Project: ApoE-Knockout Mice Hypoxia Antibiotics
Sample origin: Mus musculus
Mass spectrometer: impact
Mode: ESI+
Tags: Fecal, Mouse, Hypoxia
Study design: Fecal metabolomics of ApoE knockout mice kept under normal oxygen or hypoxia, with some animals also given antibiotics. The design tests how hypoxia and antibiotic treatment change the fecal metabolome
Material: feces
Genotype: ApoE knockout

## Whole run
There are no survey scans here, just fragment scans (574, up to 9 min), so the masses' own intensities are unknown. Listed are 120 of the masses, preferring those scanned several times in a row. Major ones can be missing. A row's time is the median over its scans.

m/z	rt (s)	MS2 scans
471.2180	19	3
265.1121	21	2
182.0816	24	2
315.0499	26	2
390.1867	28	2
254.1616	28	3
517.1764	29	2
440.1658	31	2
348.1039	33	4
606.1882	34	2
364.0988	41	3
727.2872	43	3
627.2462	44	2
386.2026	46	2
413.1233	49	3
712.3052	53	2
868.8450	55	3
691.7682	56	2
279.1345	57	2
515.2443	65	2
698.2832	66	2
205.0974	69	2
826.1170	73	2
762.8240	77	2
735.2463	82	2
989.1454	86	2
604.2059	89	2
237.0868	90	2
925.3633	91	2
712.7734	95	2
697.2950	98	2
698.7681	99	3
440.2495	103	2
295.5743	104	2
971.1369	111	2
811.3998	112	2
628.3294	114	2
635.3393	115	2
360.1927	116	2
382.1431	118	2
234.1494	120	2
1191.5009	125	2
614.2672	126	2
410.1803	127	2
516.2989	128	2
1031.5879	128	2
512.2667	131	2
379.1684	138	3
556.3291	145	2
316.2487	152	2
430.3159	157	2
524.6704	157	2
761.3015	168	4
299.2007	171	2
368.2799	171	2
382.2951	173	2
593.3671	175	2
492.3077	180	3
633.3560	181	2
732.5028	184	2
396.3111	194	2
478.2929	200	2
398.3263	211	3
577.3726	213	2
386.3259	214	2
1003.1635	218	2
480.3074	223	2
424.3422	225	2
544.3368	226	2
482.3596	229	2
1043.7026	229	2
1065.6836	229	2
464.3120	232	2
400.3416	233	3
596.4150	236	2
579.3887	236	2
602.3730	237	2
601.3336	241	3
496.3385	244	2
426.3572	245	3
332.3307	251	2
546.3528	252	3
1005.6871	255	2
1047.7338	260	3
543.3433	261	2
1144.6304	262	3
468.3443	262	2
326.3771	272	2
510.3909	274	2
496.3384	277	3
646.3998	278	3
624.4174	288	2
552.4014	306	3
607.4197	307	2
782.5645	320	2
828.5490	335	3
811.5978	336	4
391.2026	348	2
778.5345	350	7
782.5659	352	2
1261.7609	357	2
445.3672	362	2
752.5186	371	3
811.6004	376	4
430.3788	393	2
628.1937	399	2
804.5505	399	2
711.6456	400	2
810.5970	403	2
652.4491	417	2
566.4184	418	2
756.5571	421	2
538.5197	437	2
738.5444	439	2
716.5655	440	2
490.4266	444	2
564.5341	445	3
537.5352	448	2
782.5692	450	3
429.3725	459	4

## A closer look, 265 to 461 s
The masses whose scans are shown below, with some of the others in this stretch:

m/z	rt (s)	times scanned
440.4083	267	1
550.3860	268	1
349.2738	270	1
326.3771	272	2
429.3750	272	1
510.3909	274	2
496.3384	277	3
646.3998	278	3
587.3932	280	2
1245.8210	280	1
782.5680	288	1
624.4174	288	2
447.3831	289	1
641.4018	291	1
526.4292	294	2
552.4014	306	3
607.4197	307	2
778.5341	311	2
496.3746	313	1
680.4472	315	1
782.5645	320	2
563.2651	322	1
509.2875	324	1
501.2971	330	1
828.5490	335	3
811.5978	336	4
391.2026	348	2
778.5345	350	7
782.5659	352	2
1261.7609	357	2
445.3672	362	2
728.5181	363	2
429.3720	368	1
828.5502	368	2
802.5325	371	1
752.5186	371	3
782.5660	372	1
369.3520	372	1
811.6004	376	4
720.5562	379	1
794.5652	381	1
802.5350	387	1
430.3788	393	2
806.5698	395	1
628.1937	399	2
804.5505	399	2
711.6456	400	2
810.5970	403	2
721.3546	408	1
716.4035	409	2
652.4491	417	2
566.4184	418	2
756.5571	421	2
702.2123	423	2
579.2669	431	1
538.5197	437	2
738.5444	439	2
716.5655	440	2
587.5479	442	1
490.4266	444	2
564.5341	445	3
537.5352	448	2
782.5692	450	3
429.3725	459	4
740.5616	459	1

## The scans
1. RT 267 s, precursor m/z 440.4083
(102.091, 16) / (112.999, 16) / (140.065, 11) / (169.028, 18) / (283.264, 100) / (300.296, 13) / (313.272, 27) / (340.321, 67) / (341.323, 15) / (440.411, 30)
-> Ion formula probably C27H54NO3+. A better scan would help confirm this. Estimated probability 0.77.
Annotated peaks:
  102.091 C5H12NO+
  283.264 C18H35O2+
  313.272 C19H37O3+
  340.321 C21H42NO2+
  440.411 precursor

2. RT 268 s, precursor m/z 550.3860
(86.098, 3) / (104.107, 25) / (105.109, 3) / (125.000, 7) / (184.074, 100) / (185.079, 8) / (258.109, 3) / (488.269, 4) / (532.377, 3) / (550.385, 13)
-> [M+H]+ of LPC 20:1, C28H56NO7P. Estimated probability 0.99.
Annotated peaks:
  104.107 C5H14NO+
  125.000 C2H6O4P+
  184.074 C5H15NO4P+
  550.385 precursor

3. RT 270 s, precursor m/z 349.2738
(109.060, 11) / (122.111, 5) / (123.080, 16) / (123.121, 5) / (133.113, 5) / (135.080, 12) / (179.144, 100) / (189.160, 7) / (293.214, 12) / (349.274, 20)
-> Ion formula probably C22H37O3+. A better scan would help confirm this. Estimated probability 0.89.
Structure candidates for C22H36O3 [M+H]+, most likely first:
  CCCC=Cc1oc(CCCCCCCCCCC(=O)O)c(C)c1C, p=0.12
  none of these, p=0.88
Annotated peaks:
  123.080 C8H11O+
  135.080 C9H11O+
  179.144 C12H19O+
  293.214 C18H29O3+ loss of C4H8
  349.274 precursor

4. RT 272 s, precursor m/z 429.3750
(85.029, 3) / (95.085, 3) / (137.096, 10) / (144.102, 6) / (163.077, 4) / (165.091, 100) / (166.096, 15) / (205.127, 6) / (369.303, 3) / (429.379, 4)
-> Likely formula C29H48O2 ([M+H]+, ion C29H49O2+). Estimated probability 0.81.
Structure candidates for C29H48O2 [M+H]+, most likely first:
  Cc1c(C)c2c(c(C)c1O)CCC(C)(C=CCC(C)CCCC(C)CCCC(C)C)O2, p=0.19
  Cc1c(C)c2c(c(C)c1O)CCC(C)(CCCC(C)CCCC(C)CCC1CC1C)O2, p=0.05
  C=C(C)C(CCC(C)CCCC(C)C)CCC1(C)CCc2c(C)c(O)c(C)c(C)c2O1, p=0.04
  CCCCCCCCCCCCCC=CCC1(C)CCc2c(C)c(O)c(C)c(C)c2O1, p=0.03
  none of these, p=0.69
Annotated peaks:
  137.096 C9H13O+
  163.077 C10H11O2+
  165.091 C10H13O2+

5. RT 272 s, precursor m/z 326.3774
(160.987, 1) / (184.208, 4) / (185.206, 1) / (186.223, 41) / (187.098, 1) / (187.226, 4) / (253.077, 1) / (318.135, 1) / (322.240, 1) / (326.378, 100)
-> Likely Didecyl-dimethylammonium, CCCCCCCCCC[N+](C)(C)CCCCCCCCCC or a close isomer (C22H48N, [M]+). Estimated probability 0.81. Likely class: Organonitrogen compounds. A better scan would help confirm this.
Annotated peaks:
  186.223 C12H28N+
  326.378 precursor

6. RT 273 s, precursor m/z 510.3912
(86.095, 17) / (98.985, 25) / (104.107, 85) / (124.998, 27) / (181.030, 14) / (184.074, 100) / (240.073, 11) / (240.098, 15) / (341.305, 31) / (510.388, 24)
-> Likely the lipid LPC O-18:0 (C26H56NO6P, [M+H]+). Estimated probability 0.72.
Annotated peaks:
  86.095 C5H12N+
  98.985 H4O4P+
  104.107 C5H14NO+
  240.098 C8H19NO5P+
  341.305 C21H41O3+
  510.388 precursor

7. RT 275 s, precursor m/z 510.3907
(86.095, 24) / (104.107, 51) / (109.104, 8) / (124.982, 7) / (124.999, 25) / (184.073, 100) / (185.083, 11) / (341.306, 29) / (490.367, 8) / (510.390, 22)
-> Level 3: C26H56NO6P | [M+H]+ | LPC O-18:0 or isomer.
Annotated peaks:
  86.095 C5H12N+
  104.107 C5H14NO+
  124.999 C2H6O4P+
  184.073 C5H15NO4P+
  510.390 precursor

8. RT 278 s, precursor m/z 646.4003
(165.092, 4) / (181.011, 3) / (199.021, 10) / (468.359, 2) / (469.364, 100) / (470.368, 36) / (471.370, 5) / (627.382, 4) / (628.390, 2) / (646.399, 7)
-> No confident formula. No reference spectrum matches.

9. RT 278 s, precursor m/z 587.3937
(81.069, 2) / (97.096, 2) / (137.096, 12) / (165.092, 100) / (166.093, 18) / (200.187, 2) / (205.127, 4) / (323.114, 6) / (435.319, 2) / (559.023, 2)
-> Ion formula C35H55O7+; adduct and structure open. A better scan would help confirm this. Estimated probability 0.92.
Annotated peaks:
  137.096 C9H13O+
  165.092 C10H13O2+
  323.114 C16H19O7+

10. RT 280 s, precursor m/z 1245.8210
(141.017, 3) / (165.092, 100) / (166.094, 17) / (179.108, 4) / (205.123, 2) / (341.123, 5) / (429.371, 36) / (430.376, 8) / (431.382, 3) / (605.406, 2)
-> Ion formula probably C70H117O18+. Estimated probability 0.77. Likely class: Prenol lipids.
Annotated peaks:
  165.092 C10H13O2+
  179.108 C11H15O2+
  341.123 C16H21O8+
  429.371 C29H49O2+

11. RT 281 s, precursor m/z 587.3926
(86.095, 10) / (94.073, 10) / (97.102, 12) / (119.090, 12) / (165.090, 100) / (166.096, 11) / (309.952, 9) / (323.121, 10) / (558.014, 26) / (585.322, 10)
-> Small ions: 97.102 C7H13+, 86.095 C5H12N+. No confident formula. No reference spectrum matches.

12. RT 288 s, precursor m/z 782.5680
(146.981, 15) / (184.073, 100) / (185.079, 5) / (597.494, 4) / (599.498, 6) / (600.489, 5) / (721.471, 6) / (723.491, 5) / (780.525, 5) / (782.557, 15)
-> A weak lead: PC 36:4, C44H80NO8P, [M+H]+. Estimated probability 0.58.
Annotated peaks:
  184.073 C5H15NO4P+
  723.491 C41H72O8P+ loss of C3H9N

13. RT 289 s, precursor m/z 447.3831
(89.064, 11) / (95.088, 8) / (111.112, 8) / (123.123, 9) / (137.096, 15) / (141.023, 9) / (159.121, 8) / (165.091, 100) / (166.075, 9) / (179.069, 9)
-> Ion formula probably C29H51O3+. A better scan would help confirm this. Estimated probability 0.85.
Structure candidates for C29H50O3 [M+H]+, most likely first:
  Cc1c(C)c2c(c(C)c1O)CCC(C)(CCCC(C)CC(O)CC(C)CCCC(C)C)O2, p=0.13
  13-hydroxy-alpha-tocopherol, Cc1c(C)c2c(c(C)c1O)CCC(C)(CCCC(C)CCCC(C)CCCC(C)CO)O2, p=0.10
  Cc1c(C)c2c(c(C)c1O)CCC(C)(CCCC(C)CCCC(C)CCCC(C)(C)O)O2, p=0.03
  Cc1c(C)c2c(c(C)c1O)CCC(C)(CCCC(C)CCCC(C)CCC(O)C(C)C)O2, p=0.03
  Cc1c(C)c2c(c(C)c1O)CCC(C)(COCCC(C)CCCC(C)CCCC(C)C)O2, p=0.03
  none of these, p=0.68
Annotated peaks:
  137.096 C9H13O+
  165.091 C10H13O2+
  179.069 C10H11O3+

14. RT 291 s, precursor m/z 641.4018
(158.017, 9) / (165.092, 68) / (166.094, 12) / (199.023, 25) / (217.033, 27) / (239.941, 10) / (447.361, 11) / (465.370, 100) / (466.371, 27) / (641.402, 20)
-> Ion formula probably C36H58NaO8+. Estimated probability 0.73.
Annotated peaks:
  165.092 C10H13O2+
  465.370 C30H50NaO2+
  641.402 precursor

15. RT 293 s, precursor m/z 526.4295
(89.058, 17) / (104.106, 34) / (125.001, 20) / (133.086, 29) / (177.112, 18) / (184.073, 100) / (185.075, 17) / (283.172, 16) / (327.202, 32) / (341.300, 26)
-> Small ions: 104.106 C5H14NO+, 89.058 C4H9O2+. No confident formula. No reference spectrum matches.

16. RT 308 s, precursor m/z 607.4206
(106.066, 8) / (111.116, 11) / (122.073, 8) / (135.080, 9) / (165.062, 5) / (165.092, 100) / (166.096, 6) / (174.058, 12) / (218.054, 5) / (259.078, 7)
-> Ion formula probably C35H59O8+. Estimated probability 0.80. Likely class: Prenol lipids.
Annotated peaks:
  111.116 C8H15+
  135.080 C9H11O+
  165.092 C10H13O2+
  259.078 C18H11O2+

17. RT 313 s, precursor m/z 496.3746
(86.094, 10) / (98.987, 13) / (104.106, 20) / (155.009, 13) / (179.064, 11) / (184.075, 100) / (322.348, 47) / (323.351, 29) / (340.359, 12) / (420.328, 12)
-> Ion formula probably C25H55NO6P+.

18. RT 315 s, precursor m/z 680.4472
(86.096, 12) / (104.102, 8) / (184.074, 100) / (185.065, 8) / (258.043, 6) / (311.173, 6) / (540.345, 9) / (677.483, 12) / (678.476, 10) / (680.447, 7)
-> Ion formula probably C34H67NO10P+. Estimated probability 0.65.
Annotated peaks:
  86.096 C5H12N+
  185.065 C5H13O7+
  680.447 precursor

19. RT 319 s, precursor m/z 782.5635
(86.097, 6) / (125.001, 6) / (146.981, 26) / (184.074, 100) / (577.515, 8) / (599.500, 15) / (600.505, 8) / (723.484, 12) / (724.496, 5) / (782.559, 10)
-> Ion formula probably C42H82NNaO8P+. Estimated probability 0.64.
Annotated peaks:
  86.097 C5H12N+
  146.981 C2H5NaO4P+
  600.505 C33H72NNaO4P+
  724.496 C38H72NNaO8P+ loss of C4H10
  782.559 precursor

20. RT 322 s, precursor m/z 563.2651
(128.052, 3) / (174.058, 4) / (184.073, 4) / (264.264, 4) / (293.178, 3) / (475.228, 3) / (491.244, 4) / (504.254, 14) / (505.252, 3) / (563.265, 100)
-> Ion formula probably C34H35N4O4+. A better scan would help confirm this.

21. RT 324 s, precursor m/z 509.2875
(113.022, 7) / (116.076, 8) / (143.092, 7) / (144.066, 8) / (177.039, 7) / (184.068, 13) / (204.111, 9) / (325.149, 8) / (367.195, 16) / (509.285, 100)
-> Ion formula probably C29H42NaO6+. A better scan would help confirm this.

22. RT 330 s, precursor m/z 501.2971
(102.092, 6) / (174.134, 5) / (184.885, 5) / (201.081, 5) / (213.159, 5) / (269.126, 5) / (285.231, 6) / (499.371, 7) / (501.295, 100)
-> Ion formula probably C24H47NaO7P+. This ion alone may not settle the call.

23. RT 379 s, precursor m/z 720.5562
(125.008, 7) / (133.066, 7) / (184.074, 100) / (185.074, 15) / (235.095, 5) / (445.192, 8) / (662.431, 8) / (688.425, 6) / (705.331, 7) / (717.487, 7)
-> Ion formula C39H79NO8P+; adduct and structure open. Estimated probability 0.99. Likely class: Glycerophospholipids.
Annotated peaks:
  133.066 C9H9O+
  235.095 C13H15O4+

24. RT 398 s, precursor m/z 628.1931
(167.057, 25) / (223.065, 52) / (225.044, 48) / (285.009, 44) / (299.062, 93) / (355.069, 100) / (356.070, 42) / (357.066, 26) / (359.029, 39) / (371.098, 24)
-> The ion is best explained as C27H34NO16+.
Annotated peaks:
  285.009 C7H9O12+
  299.062 C9H15O11+
  357.066 C11H17O13+
  371.098 C16H19O10+

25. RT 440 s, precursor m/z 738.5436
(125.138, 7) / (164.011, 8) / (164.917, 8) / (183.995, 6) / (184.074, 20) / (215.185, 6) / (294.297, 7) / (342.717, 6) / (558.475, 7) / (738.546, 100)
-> Lipid: PC O-34:5 (C42H76NO7P, [M+H]+).
Annotated peaks:
  164.011 C4H7NO4P+
  184.074 C5H15NO4P+
  738.546 precursor

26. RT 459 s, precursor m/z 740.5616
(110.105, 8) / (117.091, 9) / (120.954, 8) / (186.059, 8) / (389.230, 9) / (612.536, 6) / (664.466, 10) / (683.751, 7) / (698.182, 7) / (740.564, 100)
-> [M+H]+ of PC O-34:4, C42H78NO7P (rule-based lipid annotation).
Annotated peaks:
  117.091 C6H13O2+
  612.536 C40H70NO3+
  740.564 precursor

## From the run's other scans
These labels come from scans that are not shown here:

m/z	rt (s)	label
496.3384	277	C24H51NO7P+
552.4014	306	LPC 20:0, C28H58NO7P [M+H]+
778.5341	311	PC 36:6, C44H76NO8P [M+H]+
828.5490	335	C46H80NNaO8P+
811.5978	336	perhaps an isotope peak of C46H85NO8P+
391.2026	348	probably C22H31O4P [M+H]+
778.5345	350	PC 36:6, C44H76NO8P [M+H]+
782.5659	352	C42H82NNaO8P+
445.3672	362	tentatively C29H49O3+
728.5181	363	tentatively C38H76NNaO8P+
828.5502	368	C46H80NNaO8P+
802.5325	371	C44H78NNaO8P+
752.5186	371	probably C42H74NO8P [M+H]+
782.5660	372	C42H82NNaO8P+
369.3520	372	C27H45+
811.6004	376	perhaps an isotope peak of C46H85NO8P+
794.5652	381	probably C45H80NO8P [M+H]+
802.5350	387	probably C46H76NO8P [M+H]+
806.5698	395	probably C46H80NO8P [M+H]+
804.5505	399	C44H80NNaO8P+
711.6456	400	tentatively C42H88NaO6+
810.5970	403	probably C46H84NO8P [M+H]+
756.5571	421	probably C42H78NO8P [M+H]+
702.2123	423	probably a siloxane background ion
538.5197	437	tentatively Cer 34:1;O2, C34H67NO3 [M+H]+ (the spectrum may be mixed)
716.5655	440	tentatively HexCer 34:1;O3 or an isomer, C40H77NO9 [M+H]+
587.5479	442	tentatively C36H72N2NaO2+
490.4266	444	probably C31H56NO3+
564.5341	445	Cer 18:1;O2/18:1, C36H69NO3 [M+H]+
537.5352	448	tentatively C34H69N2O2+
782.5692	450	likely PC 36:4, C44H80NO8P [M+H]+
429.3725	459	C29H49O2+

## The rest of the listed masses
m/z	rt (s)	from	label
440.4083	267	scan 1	tentatively C27H54NO3+
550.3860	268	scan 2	LPC 20:1, C28H56NO7P [M+H]+
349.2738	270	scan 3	tentatively C22H37O3+
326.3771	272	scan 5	likely Didecyl-dimethylammonium or an isomer, C22H48N [M]+, usually a lab contaminant
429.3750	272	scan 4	probably C29H48O2 [M+H]+
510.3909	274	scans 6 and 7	likely LPC O-18:0, C26H56NO6P [M+H]+
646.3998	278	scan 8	unassigned
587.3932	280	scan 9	probably C35H55O7+
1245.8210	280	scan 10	tentatively C70H117O18+
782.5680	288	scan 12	tentatively PC 36:4, C44H80NO8P [M+H]+
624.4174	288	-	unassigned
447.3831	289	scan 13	tentatively C29H51O3+
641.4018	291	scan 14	tentatively C36H58NaO8+
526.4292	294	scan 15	unassigned
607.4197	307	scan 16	tentatively C35H59O8+
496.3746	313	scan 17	tentatively C25H55NO6P+
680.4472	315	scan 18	tentatively C34H67NO10P+
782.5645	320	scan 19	tentatively C42H82NNaO8P+
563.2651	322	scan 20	tentatively C34H35N4O4+
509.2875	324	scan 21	tentatively C29H42NaO6+
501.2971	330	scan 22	tentatively C24H47NaO7P+
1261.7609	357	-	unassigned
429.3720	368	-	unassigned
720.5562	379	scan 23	C39H79NO8P+
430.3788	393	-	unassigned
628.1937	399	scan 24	C27H34NO16+
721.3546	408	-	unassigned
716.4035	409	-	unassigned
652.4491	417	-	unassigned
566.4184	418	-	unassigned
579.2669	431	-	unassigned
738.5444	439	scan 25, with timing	PC O-34:5, C42H76NO7P [M+H]+, though it may just be [M+Na]+ of the molecule that gives 716.5655 (tentatively HexCer 34:1;O3 or an isomer)
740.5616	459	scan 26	PC O-34:4, C42H78NO7P [M+H]+